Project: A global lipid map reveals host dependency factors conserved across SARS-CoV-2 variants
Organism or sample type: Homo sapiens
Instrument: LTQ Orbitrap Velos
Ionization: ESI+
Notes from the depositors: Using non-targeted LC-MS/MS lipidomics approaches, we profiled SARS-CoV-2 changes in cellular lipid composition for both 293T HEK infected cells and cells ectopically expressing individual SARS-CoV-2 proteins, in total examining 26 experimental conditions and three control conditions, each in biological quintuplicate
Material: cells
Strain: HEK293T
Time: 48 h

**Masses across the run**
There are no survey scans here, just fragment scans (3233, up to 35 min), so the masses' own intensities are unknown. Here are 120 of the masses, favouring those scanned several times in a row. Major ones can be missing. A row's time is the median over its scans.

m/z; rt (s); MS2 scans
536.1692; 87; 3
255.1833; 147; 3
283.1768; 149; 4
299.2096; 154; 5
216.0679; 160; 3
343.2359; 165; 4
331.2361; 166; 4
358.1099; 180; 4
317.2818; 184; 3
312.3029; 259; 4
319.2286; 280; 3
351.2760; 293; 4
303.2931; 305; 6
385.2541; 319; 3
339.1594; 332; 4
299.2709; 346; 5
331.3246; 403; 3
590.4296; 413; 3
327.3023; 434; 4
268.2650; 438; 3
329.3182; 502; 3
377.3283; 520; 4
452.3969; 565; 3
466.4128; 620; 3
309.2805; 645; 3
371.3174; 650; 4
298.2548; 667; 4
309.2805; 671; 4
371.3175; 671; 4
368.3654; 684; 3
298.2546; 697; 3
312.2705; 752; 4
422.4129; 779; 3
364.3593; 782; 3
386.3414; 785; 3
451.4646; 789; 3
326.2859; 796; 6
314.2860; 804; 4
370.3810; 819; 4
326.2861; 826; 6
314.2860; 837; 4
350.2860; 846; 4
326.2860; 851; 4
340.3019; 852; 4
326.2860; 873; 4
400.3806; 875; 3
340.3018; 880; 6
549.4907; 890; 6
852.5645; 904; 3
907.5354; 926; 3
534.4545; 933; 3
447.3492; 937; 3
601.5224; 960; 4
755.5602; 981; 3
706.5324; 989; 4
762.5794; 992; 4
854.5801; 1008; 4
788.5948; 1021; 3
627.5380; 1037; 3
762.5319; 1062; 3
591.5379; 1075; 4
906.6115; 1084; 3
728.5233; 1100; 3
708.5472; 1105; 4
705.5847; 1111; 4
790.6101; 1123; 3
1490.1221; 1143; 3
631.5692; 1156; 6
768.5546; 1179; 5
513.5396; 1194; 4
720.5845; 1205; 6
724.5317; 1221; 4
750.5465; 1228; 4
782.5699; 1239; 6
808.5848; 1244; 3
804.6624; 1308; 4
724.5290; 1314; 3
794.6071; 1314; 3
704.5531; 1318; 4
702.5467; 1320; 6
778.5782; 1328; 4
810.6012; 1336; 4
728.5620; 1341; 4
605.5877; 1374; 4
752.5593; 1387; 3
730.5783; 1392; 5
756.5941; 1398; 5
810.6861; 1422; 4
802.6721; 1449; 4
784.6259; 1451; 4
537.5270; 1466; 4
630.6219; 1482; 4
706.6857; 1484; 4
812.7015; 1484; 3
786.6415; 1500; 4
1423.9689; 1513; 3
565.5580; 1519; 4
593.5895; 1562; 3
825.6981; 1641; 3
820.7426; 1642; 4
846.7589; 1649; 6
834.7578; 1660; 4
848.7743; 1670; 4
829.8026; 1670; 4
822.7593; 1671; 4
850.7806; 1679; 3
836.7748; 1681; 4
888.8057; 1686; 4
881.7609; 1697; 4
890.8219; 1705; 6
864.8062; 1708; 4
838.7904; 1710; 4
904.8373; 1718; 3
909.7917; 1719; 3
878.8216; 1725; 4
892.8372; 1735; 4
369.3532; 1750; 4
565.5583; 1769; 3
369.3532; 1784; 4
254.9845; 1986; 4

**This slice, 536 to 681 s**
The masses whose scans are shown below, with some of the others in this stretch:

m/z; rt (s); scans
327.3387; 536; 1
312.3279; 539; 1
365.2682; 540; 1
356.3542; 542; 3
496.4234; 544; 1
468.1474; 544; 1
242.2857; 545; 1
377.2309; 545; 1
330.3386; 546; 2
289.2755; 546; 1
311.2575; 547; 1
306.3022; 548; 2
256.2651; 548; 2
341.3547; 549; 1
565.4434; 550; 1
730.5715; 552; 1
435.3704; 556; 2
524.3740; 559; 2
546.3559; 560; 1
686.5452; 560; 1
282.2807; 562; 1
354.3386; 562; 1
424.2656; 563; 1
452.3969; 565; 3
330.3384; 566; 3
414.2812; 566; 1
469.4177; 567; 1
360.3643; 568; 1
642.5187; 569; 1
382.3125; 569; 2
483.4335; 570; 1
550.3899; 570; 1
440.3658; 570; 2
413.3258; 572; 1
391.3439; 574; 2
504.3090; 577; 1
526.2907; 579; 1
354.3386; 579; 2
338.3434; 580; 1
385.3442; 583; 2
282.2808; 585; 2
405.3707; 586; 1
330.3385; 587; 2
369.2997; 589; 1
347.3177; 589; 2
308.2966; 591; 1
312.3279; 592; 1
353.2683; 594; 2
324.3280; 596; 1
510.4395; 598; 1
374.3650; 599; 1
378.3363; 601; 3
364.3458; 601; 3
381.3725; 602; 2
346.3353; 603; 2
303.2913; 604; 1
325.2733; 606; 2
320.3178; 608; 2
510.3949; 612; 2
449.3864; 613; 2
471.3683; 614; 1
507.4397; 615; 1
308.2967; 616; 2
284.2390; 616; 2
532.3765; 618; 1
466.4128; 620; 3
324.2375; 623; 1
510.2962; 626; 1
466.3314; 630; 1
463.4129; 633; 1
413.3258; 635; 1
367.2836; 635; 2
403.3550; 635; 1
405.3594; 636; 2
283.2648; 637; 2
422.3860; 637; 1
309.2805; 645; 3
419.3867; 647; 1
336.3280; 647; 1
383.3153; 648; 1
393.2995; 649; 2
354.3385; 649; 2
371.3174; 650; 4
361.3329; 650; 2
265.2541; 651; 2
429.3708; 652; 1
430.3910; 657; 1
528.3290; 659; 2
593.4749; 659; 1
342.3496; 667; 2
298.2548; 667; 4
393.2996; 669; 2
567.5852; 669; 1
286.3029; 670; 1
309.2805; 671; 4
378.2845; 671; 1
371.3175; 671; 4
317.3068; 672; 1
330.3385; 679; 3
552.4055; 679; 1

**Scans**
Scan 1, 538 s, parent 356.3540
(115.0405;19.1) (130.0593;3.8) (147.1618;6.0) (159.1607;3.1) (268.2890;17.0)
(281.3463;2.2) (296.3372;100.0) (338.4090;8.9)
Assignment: Tentative composition C22H46NO2+. Some main peaks are unassigned, so the spectrum may be mixed.

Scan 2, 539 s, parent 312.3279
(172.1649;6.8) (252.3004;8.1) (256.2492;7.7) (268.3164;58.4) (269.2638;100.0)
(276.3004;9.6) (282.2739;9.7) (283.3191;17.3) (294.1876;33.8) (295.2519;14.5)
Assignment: Composition C20H42NO+; not identified further. This scan alone may not settle the call. Some main peaks are unassigned, so the spectrum may be mixed.

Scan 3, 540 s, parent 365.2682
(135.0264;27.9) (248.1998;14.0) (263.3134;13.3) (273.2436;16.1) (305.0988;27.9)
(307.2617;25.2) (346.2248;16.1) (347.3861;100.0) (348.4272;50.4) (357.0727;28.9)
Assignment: Composition C20H38NaO4+; not identified further. Another ion of the same compound would help confirm this. Some main peaks are unassigned, so the spectrum may be mixed.

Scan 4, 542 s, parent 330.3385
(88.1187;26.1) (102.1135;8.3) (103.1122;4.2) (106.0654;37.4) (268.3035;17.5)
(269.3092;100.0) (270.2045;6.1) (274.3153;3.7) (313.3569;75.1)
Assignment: Composition C20H44NO2+; not identified further.

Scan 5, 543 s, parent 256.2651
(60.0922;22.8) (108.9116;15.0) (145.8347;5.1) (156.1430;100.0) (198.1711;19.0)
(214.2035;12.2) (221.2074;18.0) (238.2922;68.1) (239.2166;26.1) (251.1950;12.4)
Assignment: Tentative composition C16H34NO+. This scan alone may not settle the call. Some main peaks are unassigned, so the spectrum may be mixed.

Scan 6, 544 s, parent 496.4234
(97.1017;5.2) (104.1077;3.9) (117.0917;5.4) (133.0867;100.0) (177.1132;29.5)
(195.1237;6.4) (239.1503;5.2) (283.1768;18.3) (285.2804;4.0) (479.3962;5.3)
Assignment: Tentatively 3,6,9,12,15,18-Hexaoxadotriacontan-1-ol, CCCCCCCCCCCCCCOCCOCCOCCOCCOCCOCCO or a related isomer (C26H54O7, [M+NH4]+). Likely class: Organooxygen compounds.
Ranked candidates for C26H54O7 [M+NH4]+:
0.41 3,6,9,12,15,18-Hexaoxadotriacontan-1-ol, CCCCCCCCCCCCCCOCCOCCOCCOCCOCCOCCO
0.07 CCCCCCCCCCCCC(C)OCCOCCOCCOCCOCCOCCO (in silico)
0.52 other
Assigned peaks:
97.1017: C7H13+
117.0917: C6H13O2+
195.1237: C8H19O5+
239.1503: C10H23O6+
283.1768: C12H27O7+
479.3962: C26H55O7+ loss of NH3

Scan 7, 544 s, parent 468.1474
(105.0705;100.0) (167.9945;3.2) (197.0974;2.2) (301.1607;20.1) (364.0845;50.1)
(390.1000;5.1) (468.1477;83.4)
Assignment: Tentative composition C29H26NOS2+.
Assigned peaks:
105.0705: C8H9+
301.1607: C22H21O+ loss of C7H5NS2
364.0845: C21H18NOS2+ loss of C8H8
390.1000: C23H20NOS2+ loss of C6H6
468.1477: precursor

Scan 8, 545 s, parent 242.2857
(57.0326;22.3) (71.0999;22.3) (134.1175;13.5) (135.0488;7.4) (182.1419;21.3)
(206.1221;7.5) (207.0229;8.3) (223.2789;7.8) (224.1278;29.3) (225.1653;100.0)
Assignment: Tentative composition C16H36N+. Some main peaks are unassigned, so the spectrum may be mixed.

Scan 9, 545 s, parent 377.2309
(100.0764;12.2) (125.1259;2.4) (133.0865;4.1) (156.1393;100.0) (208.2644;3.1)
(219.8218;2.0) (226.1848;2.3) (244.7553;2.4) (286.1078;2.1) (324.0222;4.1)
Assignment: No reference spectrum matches. Formula: undetermined. Fragments with one fitting formula: 156.1393 C9H18NO+, 100.0764 C5H10NO+.

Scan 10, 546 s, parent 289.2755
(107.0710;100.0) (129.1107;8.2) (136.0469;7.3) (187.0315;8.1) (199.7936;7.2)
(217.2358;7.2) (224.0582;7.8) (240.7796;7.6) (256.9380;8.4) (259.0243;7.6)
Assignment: Tentative composition C17H37O3+. This scan alone may not settle the call.
Ranked candidates for C17H36O3 [M+H]+:
0.14 2-[2-(11-methyldodecoxy)ethoxy]ethanol, CC(C)CCCCCCCCCCOCCOCCO
0.08 2-(2-tridecoxyethoxy)ethanol, CCCCCCCCCCCCCOCCOCCO
0.04 2-(2-tridecan-5-yloxyethoxy)ethanol, CCCCCCCCC(CCCC)OCCOCCO
0.03 2-(2-tridecan-6-yloxyethoxy)ethanol, CCCCCCCC(CCCCC)OCCOCCO
0.03 2-(2-tridecan-3-yloxyethoxy)ethanol, CCCCCCCCCCC(CC)OCCOCCO
0.68 other
Assigned peaks:
107.0710: C4H11O3+ loss of C13H26

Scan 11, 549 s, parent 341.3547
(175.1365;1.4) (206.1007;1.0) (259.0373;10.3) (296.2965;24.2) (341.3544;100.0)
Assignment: Tentatively N-[3-(dimethylamino)propyl]hexadecanamide, CCCCCCCCCCCCCCCC(=O)NCCCN(C)C or a related isomer (C21H44N2O, [M+H]+).
Assigned peaks:
296.2965: C19H38NO+ loss of C2H7N
341.3544: precursor

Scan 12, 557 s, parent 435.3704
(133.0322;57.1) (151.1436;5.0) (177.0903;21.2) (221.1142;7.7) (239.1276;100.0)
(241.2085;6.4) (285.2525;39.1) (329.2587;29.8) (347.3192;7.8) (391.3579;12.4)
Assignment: Composition C24H51O6+; not identified further. This scan alone may not settle the call. Some main peaks are unassigned, so the spectrum may be mixed.

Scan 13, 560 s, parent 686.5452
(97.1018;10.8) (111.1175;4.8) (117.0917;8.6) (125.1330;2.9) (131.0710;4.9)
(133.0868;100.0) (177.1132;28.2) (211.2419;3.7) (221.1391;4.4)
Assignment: Tentatively CCCCCCCCCCCCCCCOCCOCCOCCOCCOCCOCCOCCOCCOCCOCCO or a related isomer (C35H72O11, [M+NH4]+). Likely class: Organooxygen compounds.
Ranked candidates for C35H72O11 [M+NH4]+:
0.33 CCCCCCCCCCCCCCCOCCOCCOCCOCCOCCOCCOCCOCCOCCOCCO
0.67 other
Assigned peaks:
97.1018: C7H13+
111.1175: C8H15+
117.0917: C6H13O2+
131.0710: C6H11O3+
133.0868: C6H13O3+
177.1132: C8H17O4+
221.1391: C10H21O5+

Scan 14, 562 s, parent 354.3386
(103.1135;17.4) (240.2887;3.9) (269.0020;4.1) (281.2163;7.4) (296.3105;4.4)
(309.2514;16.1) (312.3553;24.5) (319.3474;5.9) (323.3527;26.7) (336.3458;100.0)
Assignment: Tentative composition C22H44NO2+. Some main peaks are unassigned, so the spectrum may be mixed.

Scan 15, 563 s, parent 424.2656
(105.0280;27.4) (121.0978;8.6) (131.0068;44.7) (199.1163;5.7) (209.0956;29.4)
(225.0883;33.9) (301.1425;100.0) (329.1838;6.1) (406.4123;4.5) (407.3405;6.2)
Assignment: Composition C30H34NO+; not identified further. This scan alone may not settle the call. Some main peaks are unassigned, so the spectrum may be mixed.

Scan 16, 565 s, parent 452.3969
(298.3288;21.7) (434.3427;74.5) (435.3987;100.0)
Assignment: Tentative composition C24H54NO6+. This scan alone may not settle the call. Some main peaks are unassigned, so the spectrum may be mixed.

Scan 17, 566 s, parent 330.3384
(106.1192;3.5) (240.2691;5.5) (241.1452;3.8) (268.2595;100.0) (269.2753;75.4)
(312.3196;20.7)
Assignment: Tentative composition C20H44NO2+. This scan alone may not settle the call. Some main peaks are unassigned, so the spectrum may be mixed.

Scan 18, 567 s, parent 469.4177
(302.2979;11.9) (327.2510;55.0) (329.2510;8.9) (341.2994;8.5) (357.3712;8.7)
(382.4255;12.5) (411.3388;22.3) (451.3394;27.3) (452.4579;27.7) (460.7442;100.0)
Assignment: Composition C31H53N2O+; not identified further. This scan alone may not settle the call. Some main peaks are unassigned, so the spectrum may be mixed.

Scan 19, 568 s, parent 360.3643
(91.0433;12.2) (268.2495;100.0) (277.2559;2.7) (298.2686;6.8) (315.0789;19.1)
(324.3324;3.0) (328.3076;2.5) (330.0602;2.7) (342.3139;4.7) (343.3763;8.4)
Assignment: Tentative composition C25H46N+. This scan alone may not settle the call. Some main peaks are unassigned, so the spectrum may be mixed.

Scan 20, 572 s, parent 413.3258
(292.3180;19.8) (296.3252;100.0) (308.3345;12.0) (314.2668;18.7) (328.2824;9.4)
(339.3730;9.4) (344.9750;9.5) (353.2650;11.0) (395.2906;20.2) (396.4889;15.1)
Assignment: Composition C22H46NaO5+; not identified further. Another ion of the same compound would help confirm this. Some main peaks are unassigned, so the spectrum may be mixed.

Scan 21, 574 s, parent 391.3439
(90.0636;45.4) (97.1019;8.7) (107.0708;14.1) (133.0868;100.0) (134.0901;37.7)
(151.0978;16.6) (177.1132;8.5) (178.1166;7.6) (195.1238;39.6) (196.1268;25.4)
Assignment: Tentatively 2-[2-[2-(2-tetradecoxyethoxy)ethoxy]ethoxy]ethanol, CCCCCCCCCCCCCCOCCOCCOCCOCCO or a related isomer (C22H46O5, [M+H]+).
Assigned peaks:
97.1019: C7H13+
107.0708: C4H11O3+
151.0978: C6H15O4+
195.1238: C8H19O5+ loss of C14H28

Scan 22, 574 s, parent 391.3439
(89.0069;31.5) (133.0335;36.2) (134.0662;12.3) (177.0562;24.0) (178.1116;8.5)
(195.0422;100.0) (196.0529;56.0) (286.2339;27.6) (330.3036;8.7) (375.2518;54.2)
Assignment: Composition C22H47O5+; not identified further. This scan alone may not settle the call.

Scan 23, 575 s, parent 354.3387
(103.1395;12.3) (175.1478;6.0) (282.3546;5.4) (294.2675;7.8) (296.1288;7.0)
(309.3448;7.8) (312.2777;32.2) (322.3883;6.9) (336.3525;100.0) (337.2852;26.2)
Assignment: Tentative composition C22H44NO2+. This scan alone may not settle the call. Some main peaks are unassigned, so the spectrum may be mixed.

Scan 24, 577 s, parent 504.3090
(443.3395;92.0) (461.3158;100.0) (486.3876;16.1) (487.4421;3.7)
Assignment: Tentative composition C23H48NNaO7P+. This scan alone may not settle the call. Some main peaks are unassigned, so the spectrum may be mixed.

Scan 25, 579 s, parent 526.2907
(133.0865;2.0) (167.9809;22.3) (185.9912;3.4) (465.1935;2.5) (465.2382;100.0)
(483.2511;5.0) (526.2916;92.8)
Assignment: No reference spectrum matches. Ranked ion formulas (unconfirmed): C27H41N3NaO6+, score 0.10.

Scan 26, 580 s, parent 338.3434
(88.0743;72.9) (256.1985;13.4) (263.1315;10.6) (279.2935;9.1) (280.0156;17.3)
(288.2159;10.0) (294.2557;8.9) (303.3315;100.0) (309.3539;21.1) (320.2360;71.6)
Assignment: Tentative composition C22H44NO+. This scan alone may not settle the call. Some main peaks are unassigned, so the spectrum may be mixed.

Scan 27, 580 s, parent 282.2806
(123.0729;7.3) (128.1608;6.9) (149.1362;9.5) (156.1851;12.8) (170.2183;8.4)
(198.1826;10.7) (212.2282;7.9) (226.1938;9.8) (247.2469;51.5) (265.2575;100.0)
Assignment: Composition C18H36NO+; not identified further.

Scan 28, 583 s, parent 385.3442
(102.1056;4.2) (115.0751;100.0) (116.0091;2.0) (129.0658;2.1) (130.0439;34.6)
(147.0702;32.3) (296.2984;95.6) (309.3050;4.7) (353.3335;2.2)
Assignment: Composition C22H45N2O3+; not identified further. This scan alone may not settle the call. Some main peaks are unassigned, so the spectrum may be mixed.

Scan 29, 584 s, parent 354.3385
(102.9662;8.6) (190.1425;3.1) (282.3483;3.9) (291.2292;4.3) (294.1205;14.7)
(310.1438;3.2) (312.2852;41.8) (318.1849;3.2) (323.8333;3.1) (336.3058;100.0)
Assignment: Tentative composition C22H44NO2+. Some main peaks are unassigned, so the spectrum may be mixed.

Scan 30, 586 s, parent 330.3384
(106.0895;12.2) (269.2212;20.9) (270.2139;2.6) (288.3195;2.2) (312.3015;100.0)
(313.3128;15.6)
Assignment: Composition C20H44NO2+; not identified further.

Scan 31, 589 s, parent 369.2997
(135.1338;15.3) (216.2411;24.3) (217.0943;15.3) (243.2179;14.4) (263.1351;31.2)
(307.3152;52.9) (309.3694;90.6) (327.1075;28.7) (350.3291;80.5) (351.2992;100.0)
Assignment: Composition C20H42NaO4+; not identified further. Another ion of the same compound would help confirm this. Some main peaks are unassigned, so the spectrum may be mixed.

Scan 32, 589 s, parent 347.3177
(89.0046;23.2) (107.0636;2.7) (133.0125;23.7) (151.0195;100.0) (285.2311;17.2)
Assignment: Composition C20H43O4+; not identified further. This scan alone may not settle the call. Some main peaks are unassigned, so the spectrum may be mixed.

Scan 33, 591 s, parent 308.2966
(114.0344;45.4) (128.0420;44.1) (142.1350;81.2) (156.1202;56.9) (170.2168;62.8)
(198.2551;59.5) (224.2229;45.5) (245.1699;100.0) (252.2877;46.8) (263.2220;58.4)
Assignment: Tentative composition C20H38NO+. This scan alone may not settle the call. Some main peaks are unassigned, so the spectrum may be mixed.

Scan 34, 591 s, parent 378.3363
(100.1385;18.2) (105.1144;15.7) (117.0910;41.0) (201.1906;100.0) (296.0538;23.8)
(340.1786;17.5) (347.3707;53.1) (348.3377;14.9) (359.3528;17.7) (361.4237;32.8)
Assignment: Composition C22H45NNaO2+; not identified further. Another ion of the same compound would help confirm this. Some main peaks are unassigned, so the spectrum may be mixed.

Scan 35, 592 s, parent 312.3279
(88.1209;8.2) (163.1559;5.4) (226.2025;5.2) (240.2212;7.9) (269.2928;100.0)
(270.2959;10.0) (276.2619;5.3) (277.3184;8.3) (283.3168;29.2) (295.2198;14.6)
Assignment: Tentative composition C20H42NO+. This scan alone may not settle the call. Some main peaks are unassigned, so the spectrum may be mixed.

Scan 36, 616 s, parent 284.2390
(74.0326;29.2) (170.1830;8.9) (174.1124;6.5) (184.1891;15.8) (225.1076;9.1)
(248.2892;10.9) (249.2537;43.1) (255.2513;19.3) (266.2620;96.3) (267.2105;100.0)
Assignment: Tentative composition C20H30N+. This scan alone may not settle the call. Some main peaks are unassigned, so the spectrum may be mixed.

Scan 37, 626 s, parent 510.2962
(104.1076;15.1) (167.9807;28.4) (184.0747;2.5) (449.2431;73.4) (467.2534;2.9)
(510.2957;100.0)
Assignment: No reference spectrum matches. Ranked ion formulas (unconfirmed): C27H41N3NaO5+, score 0.14. Fragments with one fitting formula: 104.1076 C5H14NO+. Often a marker: 104.1076 (choline); isomers are possible.

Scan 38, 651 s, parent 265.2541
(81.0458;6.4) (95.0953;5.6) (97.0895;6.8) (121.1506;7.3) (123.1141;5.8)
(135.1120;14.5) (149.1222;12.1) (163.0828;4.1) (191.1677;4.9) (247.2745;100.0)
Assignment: Composition C18H33O+; not identified further. This scan alone may not settle the call. Some main peaks are unassigned, so the spectrum may be mixed.

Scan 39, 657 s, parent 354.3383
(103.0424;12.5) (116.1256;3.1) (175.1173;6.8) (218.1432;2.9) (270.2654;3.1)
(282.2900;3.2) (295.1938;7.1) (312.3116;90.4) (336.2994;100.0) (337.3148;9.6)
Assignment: Tentative composition C22H44NO2+. This scan alone may not settle the call.

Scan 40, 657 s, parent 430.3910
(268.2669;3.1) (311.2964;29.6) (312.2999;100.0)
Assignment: Tentative composition C25H52NO4+.

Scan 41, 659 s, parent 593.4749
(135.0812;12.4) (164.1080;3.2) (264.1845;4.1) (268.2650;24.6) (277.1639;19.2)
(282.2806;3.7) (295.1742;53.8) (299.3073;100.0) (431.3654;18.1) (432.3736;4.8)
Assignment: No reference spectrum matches. Ranked ion formulas (unconfirmed): C35H65N2O3S+, score 0.45. Fragments with one fitting formula: 135.0812 C9H11O+.

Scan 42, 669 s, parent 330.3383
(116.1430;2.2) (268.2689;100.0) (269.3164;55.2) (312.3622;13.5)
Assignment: Composition C20H44NO2+; not identified further. This scan alone may not settle the call. Some main peaks are unassigned, so the spectrum may be mixed.

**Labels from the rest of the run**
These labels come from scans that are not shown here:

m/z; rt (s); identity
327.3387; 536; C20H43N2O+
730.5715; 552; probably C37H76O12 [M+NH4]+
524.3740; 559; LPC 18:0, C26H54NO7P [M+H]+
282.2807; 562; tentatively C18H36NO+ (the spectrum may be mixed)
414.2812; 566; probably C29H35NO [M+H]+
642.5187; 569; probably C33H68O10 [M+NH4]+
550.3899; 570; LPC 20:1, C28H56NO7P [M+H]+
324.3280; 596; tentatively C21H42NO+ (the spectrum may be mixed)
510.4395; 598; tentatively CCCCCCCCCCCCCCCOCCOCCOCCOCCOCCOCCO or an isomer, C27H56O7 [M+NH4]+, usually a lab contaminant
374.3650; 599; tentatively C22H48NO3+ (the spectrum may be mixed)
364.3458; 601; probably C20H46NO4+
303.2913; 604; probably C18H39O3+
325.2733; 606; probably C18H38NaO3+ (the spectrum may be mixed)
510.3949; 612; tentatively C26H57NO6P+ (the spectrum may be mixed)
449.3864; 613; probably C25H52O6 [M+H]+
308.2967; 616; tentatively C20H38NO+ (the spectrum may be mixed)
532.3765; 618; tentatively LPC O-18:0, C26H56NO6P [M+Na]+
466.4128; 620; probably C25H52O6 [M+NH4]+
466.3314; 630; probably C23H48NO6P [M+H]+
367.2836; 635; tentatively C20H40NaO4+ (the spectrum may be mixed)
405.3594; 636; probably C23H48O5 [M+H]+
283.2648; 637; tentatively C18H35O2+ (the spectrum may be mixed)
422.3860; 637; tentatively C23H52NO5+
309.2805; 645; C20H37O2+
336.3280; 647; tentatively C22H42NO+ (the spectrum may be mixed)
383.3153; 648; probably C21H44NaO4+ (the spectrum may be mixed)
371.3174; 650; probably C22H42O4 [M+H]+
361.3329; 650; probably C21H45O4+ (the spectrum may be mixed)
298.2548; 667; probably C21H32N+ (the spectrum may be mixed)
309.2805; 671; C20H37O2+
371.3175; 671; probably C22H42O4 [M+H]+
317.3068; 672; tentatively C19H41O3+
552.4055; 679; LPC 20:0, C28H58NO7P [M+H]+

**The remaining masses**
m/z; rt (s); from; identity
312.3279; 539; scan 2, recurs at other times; probably C20H42NO+ (the spectrum may be mixed) (perhaps background, or a peak's tail)
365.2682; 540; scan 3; probably C20H38NaO4+ (the spectrum may be mixed)
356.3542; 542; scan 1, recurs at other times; tentatively C22H46NO2+ (the spectrum may be mixed) (perhaps background, or a peak's tail)
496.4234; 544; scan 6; tentatively 3,6,9,12,15,18-Hexaoxadotriacontan-1-ol or an isomer, C26H54O7 [M+NH4]+, usually a lab contaminant
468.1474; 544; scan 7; tentatively C29H26NOS2+
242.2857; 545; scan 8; tentatively C16H36N+ (the spectrum may be mixed)
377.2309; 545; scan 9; unknown
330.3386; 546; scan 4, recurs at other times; probably C20H44NO2+ (perhaps background, or a peak's tail)
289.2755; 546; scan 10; tentatively C17H37O3+
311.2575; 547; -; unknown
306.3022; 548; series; likely an ethoxylated polymer, one of a series with steps of C2H4O
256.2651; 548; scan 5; tentatively C16H34NO+ (the spectrum may be mixed)
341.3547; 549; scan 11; tentatively N-[3-(dimethylamino)propyl]hexadecanamide or an isomer, C21H44N2O [M+H]+, usually a lab contaminant
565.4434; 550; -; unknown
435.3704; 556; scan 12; probably C24H51O6+ (the spectrum may be mixed)
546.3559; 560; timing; probably [M+Na]+ of the molecule that gives 524.3740 (LPC 18:0)
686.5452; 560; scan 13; tentatively CCCCCCCCCCCCCCCOCCOCCOCCOCCOCCOCCOCCOCCOCCOCCO or an isomer, C35H72O11 [M+NH4]+, usually a lab contaminant
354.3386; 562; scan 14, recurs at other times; tentatively C22H44NO2+ (the spectrum may be mixed) (perhaps background, or a peak's tail)
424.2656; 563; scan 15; probably C30H34NO+ (the spectrum may be mixed)
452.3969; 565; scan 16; tentatively C24H54NO6+ (the spectrum may be mixed)
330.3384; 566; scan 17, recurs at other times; tentatively C20H44NO2+ (the spectrum may be mixed) (perhaps background, or a peak's tail)
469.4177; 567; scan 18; probably C31H53N2O+ (the spectrum may be mixed)
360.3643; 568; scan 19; tentatively C25H46N+ (the spectrum may be mixed)
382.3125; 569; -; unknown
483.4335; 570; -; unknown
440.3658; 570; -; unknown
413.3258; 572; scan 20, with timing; probably [M+Na]+ of the molecule that gives 391.3439 (C22H46O5), usually a lab contaminant
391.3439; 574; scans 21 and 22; tentatively 2-[2-[2-(2-tetradecoxyethoxy)ethoxy]ethoxy]ethanol or an isomer, C22H46O5 [M+H]+, usually a lab contaminant
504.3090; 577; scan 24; tentatively C23H48NNaO7P+ (the spectrum may be mixed)
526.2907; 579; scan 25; unknown
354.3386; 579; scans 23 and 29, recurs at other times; tentatively C22H44NO2+ (the spectrum may be mixed) (perhaps background, or a peak's tail)
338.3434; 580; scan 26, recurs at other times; tentatively C22H44NO+ (the spectrum may be mixed) (perhaps background, or a peak's tail)
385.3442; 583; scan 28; probably C22H45N2O3+ (the spectrum may be mixed)
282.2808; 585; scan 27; probably C18H36NO+
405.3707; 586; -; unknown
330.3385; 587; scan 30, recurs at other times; probably C20H44NO2+ (perhaps background, or a peak's tail)
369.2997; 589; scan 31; probably C20H42NaO4+ (the spectrum may be mixed)
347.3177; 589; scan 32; probably C20H43O4+ (the spectrum may be mixed)
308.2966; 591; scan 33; tentatively C20H38NO+ (the spectrum may be mixed)
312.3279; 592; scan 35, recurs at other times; tentatively C20H42NO+ (the spectrum may be mixed) (perhaps background, or a peak's tail)
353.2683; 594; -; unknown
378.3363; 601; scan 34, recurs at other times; probably C22H45NNaO2+ (the spectrum may be mixed) (perhaps background, or a peak's tail)
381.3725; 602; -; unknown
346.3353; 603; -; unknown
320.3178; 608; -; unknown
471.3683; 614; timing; probably [M+Na]+ of the molecule that gives 449.3864 (C25H52O6)
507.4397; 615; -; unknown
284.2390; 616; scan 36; tentatively C20H30N+ (the spectrum may be mixed)
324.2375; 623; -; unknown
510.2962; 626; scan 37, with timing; probably [M+2Na-H]+ of the molecule that gives 466.3314 (C23H48NO6P)
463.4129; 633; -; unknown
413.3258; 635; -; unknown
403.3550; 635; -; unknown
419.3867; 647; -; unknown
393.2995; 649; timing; probably [M+Na]+ of the molecule that gives 371.3174 (C22H42O4)
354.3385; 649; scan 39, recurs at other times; tentatively C22H44NO2+ (perhaps background, or a peak's tail)
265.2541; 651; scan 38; probably C18H33O+ (the spectrum may be mixed)
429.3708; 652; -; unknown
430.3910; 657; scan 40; tentatively C25H52NO4+
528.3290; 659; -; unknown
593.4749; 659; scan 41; unknown
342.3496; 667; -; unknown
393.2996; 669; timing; probably [M+Na]+ of the molecule that gives 371.3175 (C22H42O4)
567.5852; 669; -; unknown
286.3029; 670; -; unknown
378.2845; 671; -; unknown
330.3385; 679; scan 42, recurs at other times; probably C20H44NO2+ (the spectrum may be mixed) (perhaps background, or a peak's tail)

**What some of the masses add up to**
- At 559 s, 2 masses probably come from one molecule, LPC 18:0 (C26H54NO7P): 524.3740 [M+H]+ and 546.3559 [M+Na]+.
- At 574 s, 2 masses probably come from one molecule, tentatively 2-[2-[2-(2-tetradecoxyethoxy)ethoxy]ethoxy]ethanol or an isomer (C22H46O5), usually a lab contaminant: 391.3439 [M+H]+ and 413.3258 [M+Na]+.
- At 613 s, 2 masses probably come from one molecule, C25H52O6: 449.3864 [M+H]+ and 471.3683 [M+Na]+.
- At 630 s, 2 masses probably come from one molecule, C23H48NO6P: 466.3314 [M+H]+ and 510.2962 [M+2Na-H]+.
- At 650 s, 2 masses probably come from one molecule, C22H42O4: 371.3174 [M+H]+ and 393.2995 [M+Na]+.
- At 671 s, 2 masses probably come from one molecule, C22H42O4: 371.3175 [M+H]+ and 393.2996 [M+Na]+.